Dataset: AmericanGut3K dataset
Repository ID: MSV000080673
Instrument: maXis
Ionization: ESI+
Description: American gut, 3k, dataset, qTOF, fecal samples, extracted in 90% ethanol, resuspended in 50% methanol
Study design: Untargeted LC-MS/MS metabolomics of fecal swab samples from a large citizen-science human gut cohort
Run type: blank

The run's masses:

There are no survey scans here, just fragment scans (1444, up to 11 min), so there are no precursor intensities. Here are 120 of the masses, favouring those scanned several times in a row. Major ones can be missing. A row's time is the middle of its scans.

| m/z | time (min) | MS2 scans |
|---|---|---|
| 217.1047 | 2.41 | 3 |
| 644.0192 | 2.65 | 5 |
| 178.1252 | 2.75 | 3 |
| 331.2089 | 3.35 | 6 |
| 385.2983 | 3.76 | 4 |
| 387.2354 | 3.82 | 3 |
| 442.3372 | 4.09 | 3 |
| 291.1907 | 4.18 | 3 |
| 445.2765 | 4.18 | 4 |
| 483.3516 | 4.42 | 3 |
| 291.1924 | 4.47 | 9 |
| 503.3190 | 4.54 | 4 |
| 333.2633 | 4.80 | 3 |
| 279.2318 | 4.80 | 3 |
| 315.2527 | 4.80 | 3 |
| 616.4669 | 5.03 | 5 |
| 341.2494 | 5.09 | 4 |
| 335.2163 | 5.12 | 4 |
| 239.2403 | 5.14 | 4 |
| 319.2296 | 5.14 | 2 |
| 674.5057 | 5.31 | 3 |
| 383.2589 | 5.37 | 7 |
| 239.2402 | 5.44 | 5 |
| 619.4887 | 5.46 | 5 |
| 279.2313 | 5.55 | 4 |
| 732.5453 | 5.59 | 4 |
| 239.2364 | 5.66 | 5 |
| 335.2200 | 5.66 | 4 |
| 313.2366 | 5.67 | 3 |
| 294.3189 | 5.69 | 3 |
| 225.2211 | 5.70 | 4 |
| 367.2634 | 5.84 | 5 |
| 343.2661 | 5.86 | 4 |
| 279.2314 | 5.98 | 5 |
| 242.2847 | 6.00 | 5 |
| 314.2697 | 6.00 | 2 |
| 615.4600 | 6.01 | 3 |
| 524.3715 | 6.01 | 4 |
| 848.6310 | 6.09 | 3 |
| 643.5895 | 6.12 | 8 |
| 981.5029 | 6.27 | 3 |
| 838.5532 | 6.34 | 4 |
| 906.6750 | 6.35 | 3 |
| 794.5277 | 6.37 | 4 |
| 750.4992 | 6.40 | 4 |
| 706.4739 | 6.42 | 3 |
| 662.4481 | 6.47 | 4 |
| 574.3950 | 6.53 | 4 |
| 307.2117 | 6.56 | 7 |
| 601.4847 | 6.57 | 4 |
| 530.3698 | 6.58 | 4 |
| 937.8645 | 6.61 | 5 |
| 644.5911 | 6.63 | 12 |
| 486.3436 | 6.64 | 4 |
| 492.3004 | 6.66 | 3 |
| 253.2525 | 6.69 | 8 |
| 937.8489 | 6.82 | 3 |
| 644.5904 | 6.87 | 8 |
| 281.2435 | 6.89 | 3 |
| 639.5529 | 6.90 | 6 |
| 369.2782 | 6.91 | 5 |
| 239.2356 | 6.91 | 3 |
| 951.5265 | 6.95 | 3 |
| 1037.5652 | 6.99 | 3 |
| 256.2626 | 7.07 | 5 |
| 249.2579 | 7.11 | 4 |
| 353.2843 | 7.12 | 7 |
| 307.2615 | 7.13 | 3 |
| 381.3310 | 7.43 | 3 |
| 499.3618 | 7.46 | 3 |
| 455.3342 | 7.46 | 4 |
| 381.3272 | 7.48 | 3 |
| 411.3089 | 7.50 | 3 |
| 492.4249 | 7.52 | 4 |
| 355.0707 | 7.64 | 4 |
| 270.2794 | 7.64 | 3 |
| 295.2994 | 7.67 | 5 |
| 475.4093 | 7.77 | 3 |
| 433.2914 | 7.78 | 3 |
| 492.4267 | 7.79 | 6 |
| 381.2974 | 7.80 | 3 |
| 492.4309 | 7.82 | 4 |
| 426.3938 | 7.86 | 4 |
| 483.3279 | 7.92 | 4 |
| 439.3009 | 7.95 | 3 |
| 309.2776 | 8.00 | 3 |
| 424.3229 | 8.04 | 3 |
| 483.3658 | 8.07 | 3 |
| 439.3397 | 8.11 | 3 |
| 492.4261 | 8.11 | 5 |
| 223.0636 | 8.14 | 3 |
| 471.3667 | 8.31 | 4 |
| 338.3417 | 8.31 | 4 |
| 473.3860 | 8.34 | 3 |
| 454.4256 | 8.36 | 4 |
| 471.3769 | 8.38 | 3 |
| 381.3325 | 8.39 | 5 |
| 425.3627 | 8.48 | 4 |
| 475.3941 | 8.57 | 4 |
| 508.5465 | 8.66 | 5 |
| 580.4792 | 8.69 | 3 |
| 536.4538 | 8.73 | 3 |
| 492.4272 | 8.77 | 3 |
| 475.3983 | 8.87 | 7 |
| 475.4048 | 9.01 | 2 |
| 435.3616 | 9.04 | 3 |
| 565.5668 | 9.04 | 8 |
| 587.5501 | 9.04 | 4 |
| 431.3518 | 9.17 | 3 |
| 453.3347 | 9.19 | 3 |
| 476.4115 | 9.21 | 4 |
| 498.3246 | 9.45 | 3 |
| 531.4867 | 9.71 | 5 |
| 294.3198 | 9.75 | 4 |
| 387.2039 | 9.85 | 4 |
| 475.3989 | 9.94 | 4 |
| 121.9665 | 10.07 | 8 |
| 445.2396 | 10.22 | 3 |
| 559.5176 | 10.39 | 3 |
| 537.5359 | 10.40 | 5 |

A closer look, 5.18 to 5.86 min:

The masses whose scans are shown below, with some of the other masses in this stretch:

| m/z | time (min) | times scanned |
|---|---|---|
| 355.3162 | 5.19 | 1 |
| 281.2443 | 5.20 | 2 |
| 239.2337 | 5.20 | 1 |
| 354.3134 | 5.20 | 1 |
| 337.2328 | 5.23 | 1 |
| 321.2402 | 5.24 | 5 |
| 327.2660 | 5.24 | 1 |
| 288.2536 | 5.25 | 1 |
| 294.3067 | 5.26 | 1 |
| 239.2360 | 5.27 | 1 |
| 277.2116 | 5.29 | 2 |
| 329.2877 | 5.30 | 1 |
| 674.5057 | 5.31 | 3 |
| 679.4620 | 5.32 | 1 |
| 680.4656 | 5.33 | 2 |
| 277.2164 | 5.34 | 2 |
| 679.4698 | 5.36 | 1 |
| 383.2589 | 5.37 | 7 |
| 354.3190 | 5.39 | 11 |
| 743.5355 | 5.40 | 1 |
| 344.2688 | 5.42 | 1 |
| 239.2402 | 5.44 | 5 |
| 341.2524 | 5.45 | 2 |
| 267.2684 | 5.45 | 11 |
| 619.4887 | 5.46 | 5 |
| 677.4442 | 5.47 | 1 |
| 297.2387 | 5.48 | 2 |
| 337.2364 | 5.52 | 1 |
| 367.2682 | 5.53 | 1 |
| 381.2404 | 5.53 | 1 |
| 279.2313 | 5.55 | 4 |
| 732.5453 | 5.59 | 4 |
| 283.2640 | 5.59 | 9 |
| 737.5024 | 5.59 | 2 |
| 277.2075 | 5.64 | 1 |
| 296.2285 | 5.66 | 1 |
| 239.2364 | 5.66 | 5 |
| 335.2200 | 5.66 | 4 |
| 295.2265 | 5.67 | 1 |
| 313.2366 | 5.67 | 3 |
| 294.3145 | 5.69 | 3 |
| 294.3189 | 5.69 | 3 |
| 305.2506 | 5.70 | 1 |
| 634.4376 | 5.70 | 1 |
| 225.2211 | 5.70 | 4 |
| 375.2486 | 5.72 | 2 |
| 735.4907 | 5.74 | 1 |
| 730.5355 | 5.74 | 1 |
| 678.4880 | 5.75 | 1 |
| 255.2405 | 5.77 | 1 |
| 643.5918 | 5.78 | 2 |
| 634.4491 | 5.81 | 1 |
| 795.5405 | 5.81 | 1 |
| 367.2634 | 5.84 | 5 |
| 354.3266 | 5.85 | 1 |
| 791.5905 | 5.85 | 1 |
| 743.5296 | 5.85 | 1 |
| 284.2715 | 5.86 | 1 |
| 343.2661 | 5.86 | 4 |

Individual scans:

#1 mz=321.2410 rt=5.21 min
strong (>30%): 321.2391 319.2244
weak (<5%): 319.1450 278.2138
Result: Candidate ion formulas, none certain: C20H33O3+, score 0.16.

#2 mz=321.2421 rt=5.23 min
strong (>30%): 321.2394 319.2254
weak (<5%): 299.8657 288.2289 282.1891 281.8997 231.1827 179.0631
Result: Ion C20H33O3+, likely [M+H]+ of C20H32O3; structure open.

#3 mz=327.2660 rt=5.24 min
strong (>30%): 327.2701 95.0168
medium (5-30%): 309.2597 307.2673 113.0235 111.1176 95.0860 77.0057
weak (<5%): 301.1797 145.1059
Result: Fragments with one fitting formula: 113.0235 C5H5O3+, 111.1176 C8H15+, 95.0860 C7H11+.

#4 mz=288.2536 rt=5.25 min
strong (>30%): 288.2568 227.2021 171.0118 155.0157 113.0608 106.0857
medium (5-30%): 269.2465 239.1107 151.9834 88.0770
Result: Fragments with one fitting formula: 106.0857 C4H12NO2+.

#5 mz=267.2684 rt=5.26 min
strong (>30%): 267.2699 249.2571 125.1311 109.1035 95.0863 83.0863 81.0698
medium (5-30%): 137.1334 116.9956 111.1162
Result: Ion formula C18H35O+; adduct and structure open.

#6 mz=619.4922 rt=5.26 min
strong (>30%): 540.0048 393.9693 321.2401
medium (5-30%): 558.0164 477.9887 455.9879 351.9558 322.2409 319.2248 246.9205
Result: Ion formula probably C38H67O6+. Some main peaks are unassigned, so the spectrum may be mixed.

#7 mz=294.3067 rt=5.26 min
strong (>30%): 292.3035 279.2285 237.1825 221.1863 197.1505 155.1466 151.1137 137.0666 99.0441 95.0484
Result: Unknown.

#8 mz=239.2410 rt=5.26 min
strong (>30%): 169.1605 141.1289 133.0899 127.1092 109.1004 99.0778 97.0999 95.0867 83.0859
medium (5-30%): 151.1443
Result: Unassigned.

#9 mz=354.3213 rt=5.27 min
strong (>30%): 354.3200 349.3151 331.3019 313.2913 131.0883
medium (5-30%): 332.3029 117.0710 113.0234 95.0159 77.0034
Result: Fragments with one fitting formula: 113.0234 C5H5O3+.

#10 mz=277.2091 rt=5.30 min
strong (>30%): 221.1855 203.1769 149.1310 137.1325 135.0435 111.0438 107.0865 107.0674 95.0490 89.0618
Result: Unknown.

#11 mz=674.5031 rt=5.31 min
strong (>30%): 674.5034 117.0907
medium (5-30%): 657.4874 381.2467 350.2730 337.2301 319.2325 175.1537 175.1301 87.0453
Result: Ion formula C33H72NO12+; adduct and structure open. This scan alone may not settle the call.

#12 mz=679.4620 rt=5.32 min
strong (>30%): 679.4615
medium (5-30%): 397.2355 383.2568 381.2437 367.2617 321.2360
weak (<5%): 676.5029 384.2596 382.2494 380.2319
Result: Ion formula probably C33H68NaO12+. Another ion of the same compound would help confirm this.

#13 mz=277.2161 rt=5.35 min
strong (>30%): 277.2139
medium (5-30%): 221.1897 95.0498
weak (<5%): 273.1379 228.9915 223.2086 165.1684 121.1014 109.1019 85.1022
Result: Ion formula C18H29O2+; adduct and structure open.

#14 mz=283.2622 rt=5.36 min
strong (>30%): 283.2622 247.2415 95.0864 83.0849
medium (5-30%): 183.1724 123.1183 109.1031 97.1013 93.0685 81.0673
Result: Ion C18H35O2+, likely [M+H]+ of C18H34O2; structure open.

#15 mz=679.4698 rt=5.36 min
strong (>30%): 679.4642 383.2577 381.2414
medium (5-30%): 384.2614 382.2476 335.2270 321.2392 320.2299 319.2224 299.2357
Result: Unassigned.

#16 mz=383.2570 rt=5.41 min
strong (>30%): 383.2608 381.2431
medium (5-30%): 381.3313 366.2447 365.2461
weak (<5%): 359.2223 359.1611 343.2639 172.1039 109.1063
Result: Mass differences fit H2O to 365.2461.

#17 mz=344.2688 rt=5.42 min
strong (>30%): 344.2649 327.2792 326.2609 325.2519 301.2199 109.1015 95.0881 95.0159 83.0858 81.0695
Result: Fragments with one fitting formula: 109.1015 C8H13+, 83.0858 C6H11+, 81.0695 C6H9+.

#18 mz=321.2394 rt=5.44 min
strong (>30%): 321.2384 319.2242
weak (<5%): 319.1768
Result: Ion formula C18H34NaO3+; adduct and structure open. Another ion of the same compound would help confirm this.

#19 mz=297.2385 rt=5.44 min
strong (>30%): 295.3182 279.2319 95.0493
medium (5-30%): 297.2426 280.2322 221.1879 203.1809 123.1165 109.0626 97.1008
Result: Fragments with one fitting formula: 97.1008 C7H13+, 95.0493 C6H7O+.

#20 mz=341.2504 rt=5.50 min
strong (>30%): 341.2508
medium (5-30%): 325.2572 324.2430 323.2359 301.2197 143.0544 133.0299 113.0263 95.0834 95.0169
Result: Ion formula probably C20H37O2S+. This scan alone may not settle the call.

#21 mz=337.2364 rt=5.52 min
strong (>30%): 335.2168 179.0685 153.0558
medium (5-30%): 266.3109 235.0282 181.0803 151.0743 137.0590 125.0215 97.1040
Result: Not annotated.

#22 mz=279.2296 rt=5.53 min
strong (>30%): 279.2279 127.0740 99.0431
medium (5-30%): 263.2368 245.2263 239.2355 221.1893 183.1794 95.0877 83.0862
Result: Ion formula probably C16H32NaO2+.

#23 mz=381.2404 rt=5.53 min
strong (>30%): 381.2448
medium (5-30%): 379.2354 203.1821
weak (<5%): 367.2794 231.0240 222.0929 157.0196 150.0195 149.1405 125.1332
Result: Fragments with one fitting formula: 125.1332 C9H17+.

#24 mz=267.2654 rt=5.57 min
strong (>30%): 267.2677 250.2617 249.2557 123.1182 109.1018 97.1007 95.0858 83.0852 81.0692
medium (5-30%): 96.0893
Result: Ion formula probably C18H35O+. Estimated probability 0.79.
Fragment ions: 81.0692: C6H9+ (C12H26O lost); 83.0852: C6H11+ (C12H24O lost); 95.0858: C7H11+ (C11H24O lost); 97.1007: C7H13+ (C11H22O lost); 109.1018: C8H13+ (C10H22O lost); 249.2557: C18H33+ (H2O lost); 267.2677: precursor

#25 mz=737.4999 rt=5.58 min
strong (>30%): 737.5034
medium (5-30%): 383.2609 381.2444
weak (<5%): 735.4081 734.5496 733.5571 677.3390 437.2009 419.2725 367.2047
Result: Ion formula probably C36H74NaO13+. Another ion of the same compound would help confirm this.

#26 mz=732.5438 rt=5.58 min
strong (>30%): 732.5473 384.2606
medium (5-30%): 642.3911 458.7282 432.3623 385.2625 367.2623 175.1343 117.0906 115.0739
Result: Ion formula probably C36H78NO13+. This scan alone may not settle the call.

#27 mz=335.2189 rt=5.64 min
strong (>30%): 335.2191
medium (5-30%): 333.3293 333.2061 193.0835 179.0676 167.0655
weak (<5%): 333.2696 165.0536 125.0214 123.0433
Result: Ion formula probably C18H32NaO4+.

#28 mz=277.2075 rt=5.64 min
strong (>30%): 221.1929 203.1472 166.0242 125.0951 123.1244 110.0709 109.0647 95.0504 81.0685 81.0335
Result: No annotation.

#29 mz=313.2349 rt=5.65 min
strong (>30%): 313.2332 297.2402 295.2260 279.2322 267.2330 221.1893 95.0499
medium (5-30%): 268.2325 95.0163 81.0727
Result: Ion formula probably C18H33O4+. This scan alone may not settle the call.

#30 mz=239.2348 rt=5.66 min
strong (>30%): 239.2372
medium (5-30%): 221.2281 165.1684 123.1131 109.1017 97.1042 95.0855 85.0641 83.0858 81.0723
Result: No confident match or formula.

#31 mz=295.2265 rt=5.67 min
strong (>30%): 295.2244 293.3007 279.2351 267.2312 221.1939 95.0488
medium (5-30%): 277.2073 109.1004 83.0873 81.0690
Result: Ion formula probably C18H31O3+.

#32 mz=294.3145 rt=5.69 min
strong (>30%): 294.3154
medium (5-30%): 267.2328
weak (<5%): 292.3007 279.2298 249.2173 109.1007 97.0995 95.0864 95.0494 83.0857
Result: Ion formula probably C20H40N+. This scan alone may not settle the call.

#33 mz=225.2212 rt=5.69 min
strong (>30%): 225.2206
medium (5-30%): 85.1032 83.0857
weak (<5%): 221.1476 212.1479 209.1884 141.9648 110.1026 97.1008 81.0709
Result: Ion formula probably C15H29O+.

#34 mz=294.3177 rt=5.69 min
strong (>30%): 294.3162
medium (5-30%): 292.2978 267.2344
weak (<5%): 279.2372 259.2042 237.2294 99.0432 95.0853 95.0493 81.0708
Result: No confident match or formula.

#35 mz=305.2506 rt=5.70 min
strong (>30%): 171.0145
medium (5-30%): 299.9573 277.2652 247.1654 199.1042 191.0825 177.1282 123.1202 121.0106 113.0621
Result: Unassigned.

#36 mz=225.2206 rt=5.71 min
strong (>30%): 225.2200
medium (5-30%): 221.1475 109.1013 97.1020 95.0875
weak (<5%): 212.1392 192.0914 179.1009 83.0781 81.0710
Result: Ion formula probably C15H29O+. This scan alone may not settle the call.

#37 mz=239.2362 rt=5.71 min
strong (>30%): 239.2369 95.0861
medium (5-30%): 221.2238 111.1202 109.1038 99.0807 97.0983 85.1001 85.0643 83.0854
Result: Ion formula C16H31O+; adduct and structure open.

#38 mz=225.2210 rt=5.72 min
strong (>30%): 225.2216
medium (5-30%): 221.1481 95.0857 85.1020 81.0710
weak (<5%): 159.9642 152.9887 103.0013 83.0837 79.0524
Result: Ion formula probably C15H29O+.

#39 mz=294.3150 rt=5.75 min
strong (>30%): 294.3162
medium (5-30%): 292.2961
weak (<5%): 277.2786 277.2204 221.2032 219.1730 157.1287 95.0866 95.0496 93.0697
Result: Ion formula probably C20H40N+.

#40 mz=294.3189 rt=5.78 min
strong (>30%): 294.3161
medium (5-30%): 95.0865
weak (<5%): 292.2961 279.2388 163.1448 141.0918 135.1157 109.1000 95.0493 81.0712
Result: No confident match or formula.

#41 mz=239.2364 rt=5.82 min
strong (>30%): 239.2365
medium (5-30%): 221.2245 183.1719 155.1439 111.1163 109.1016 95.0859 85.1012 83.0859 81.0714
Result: Ion formula C16H31O+; adduct and structure open. Estimated probability 0.98.
Fragment ions: 83.0859: C6H11+ (C10H20O lost); 85.1012: C6H13+ (C10H18O lost); 95.0859: C7H11+ (C9H20O lost); 109.1016: C8H13+ (C8H18O lost); 111.1163: C8H15+ (C8H16O lost); 221.2245: C16H29+ (H2O lost); 239.2365: precursor

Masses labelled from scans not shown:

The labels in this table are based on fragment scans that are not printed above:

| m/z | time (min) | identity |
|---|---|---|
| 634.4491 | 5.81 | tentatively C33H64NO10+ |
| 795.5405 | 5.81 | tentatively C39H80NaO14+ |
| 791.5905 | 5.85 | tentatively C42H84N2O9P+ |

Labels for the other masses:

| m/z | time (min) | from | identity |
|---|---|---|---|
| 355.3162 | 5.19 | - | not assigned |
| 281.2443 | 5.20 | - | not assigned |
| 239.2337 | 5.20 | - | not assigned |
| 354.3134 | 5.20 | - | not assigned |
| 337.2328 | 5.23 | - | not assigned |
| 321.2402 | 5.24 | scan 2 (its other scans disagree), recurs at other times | probably C20H32O3 [M+H]+ (perhaps background, or a peak's tail) |
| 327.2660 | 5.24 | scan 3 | not assigned |
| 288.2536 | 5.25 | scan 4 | not assigned |
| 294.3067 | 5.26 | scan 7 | not assigned |
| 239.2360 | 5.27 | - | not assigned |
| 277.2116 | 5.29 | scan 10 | not assigned |
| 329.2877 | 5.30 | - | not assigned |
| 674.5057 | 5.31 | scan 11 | probably C33H72NO12+ |
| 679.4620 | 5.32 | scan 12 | tentatively C33H68NaO12+ |
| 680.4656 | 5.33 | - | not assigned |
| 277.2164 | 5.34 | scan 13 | probably C18H29O2+ |
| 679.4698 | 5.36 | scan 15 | not assigned |
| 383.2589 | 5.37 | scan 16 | not assigned |
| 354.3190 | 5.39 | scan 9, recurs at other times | not assigned (perhaps background, or a peak's tail) |
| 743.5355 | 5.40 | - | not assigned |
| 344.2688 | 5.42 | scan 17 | not assigned |
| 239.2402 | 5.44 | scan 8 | not assigned |
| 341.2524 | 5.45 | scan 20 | tentatively C20H37O2S+ |
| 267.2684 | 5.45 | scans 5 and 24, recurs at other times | probably C18H35O+ (perhaps background, or a peak's tail) |
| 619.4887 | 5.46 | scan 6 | tentatively C38H67O6+ (the spectrum may be mixed) |
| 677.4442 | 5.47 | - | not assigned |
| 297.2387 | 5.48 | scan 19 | not assigned |
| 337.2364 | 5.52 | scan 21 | not assigned |
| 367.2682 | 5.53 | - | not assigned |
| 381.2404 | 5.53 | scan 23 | not assigned |
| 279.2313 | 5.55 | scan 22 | tentatively C16H32NaO2+ |
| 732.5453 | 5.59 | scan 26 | tentatively C36H78NO13+ |
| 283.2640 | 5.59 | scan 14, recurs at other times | probably C18H34O2 [M+H]+ (perhaps background, or a peak's tail) |
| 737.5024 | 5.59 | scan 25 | tentatively C36H74NaO13+ |
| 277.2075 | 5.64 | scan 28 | not assigned |
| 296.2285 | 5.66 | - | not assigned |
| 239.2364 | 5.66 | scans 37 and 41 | probably C16H31O+ |
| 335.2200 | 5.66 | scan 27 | tentatively C18H32NaO4+ |
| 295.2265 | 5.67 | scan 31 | tentatively C18H31O3+ |
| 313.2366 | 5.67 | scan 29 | tentatively C18H33O4+ |
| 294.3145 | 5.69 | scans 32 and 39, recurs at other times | tentatively C20H40N+ (perhaps background, or a peak's tail) |
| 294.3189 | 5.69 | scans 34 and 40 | not assigned |
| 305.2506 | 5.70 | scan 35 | not assigned |
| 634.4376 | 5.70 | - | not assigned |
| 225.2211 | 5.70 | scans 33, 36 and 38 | tentatively C15H29O+ |
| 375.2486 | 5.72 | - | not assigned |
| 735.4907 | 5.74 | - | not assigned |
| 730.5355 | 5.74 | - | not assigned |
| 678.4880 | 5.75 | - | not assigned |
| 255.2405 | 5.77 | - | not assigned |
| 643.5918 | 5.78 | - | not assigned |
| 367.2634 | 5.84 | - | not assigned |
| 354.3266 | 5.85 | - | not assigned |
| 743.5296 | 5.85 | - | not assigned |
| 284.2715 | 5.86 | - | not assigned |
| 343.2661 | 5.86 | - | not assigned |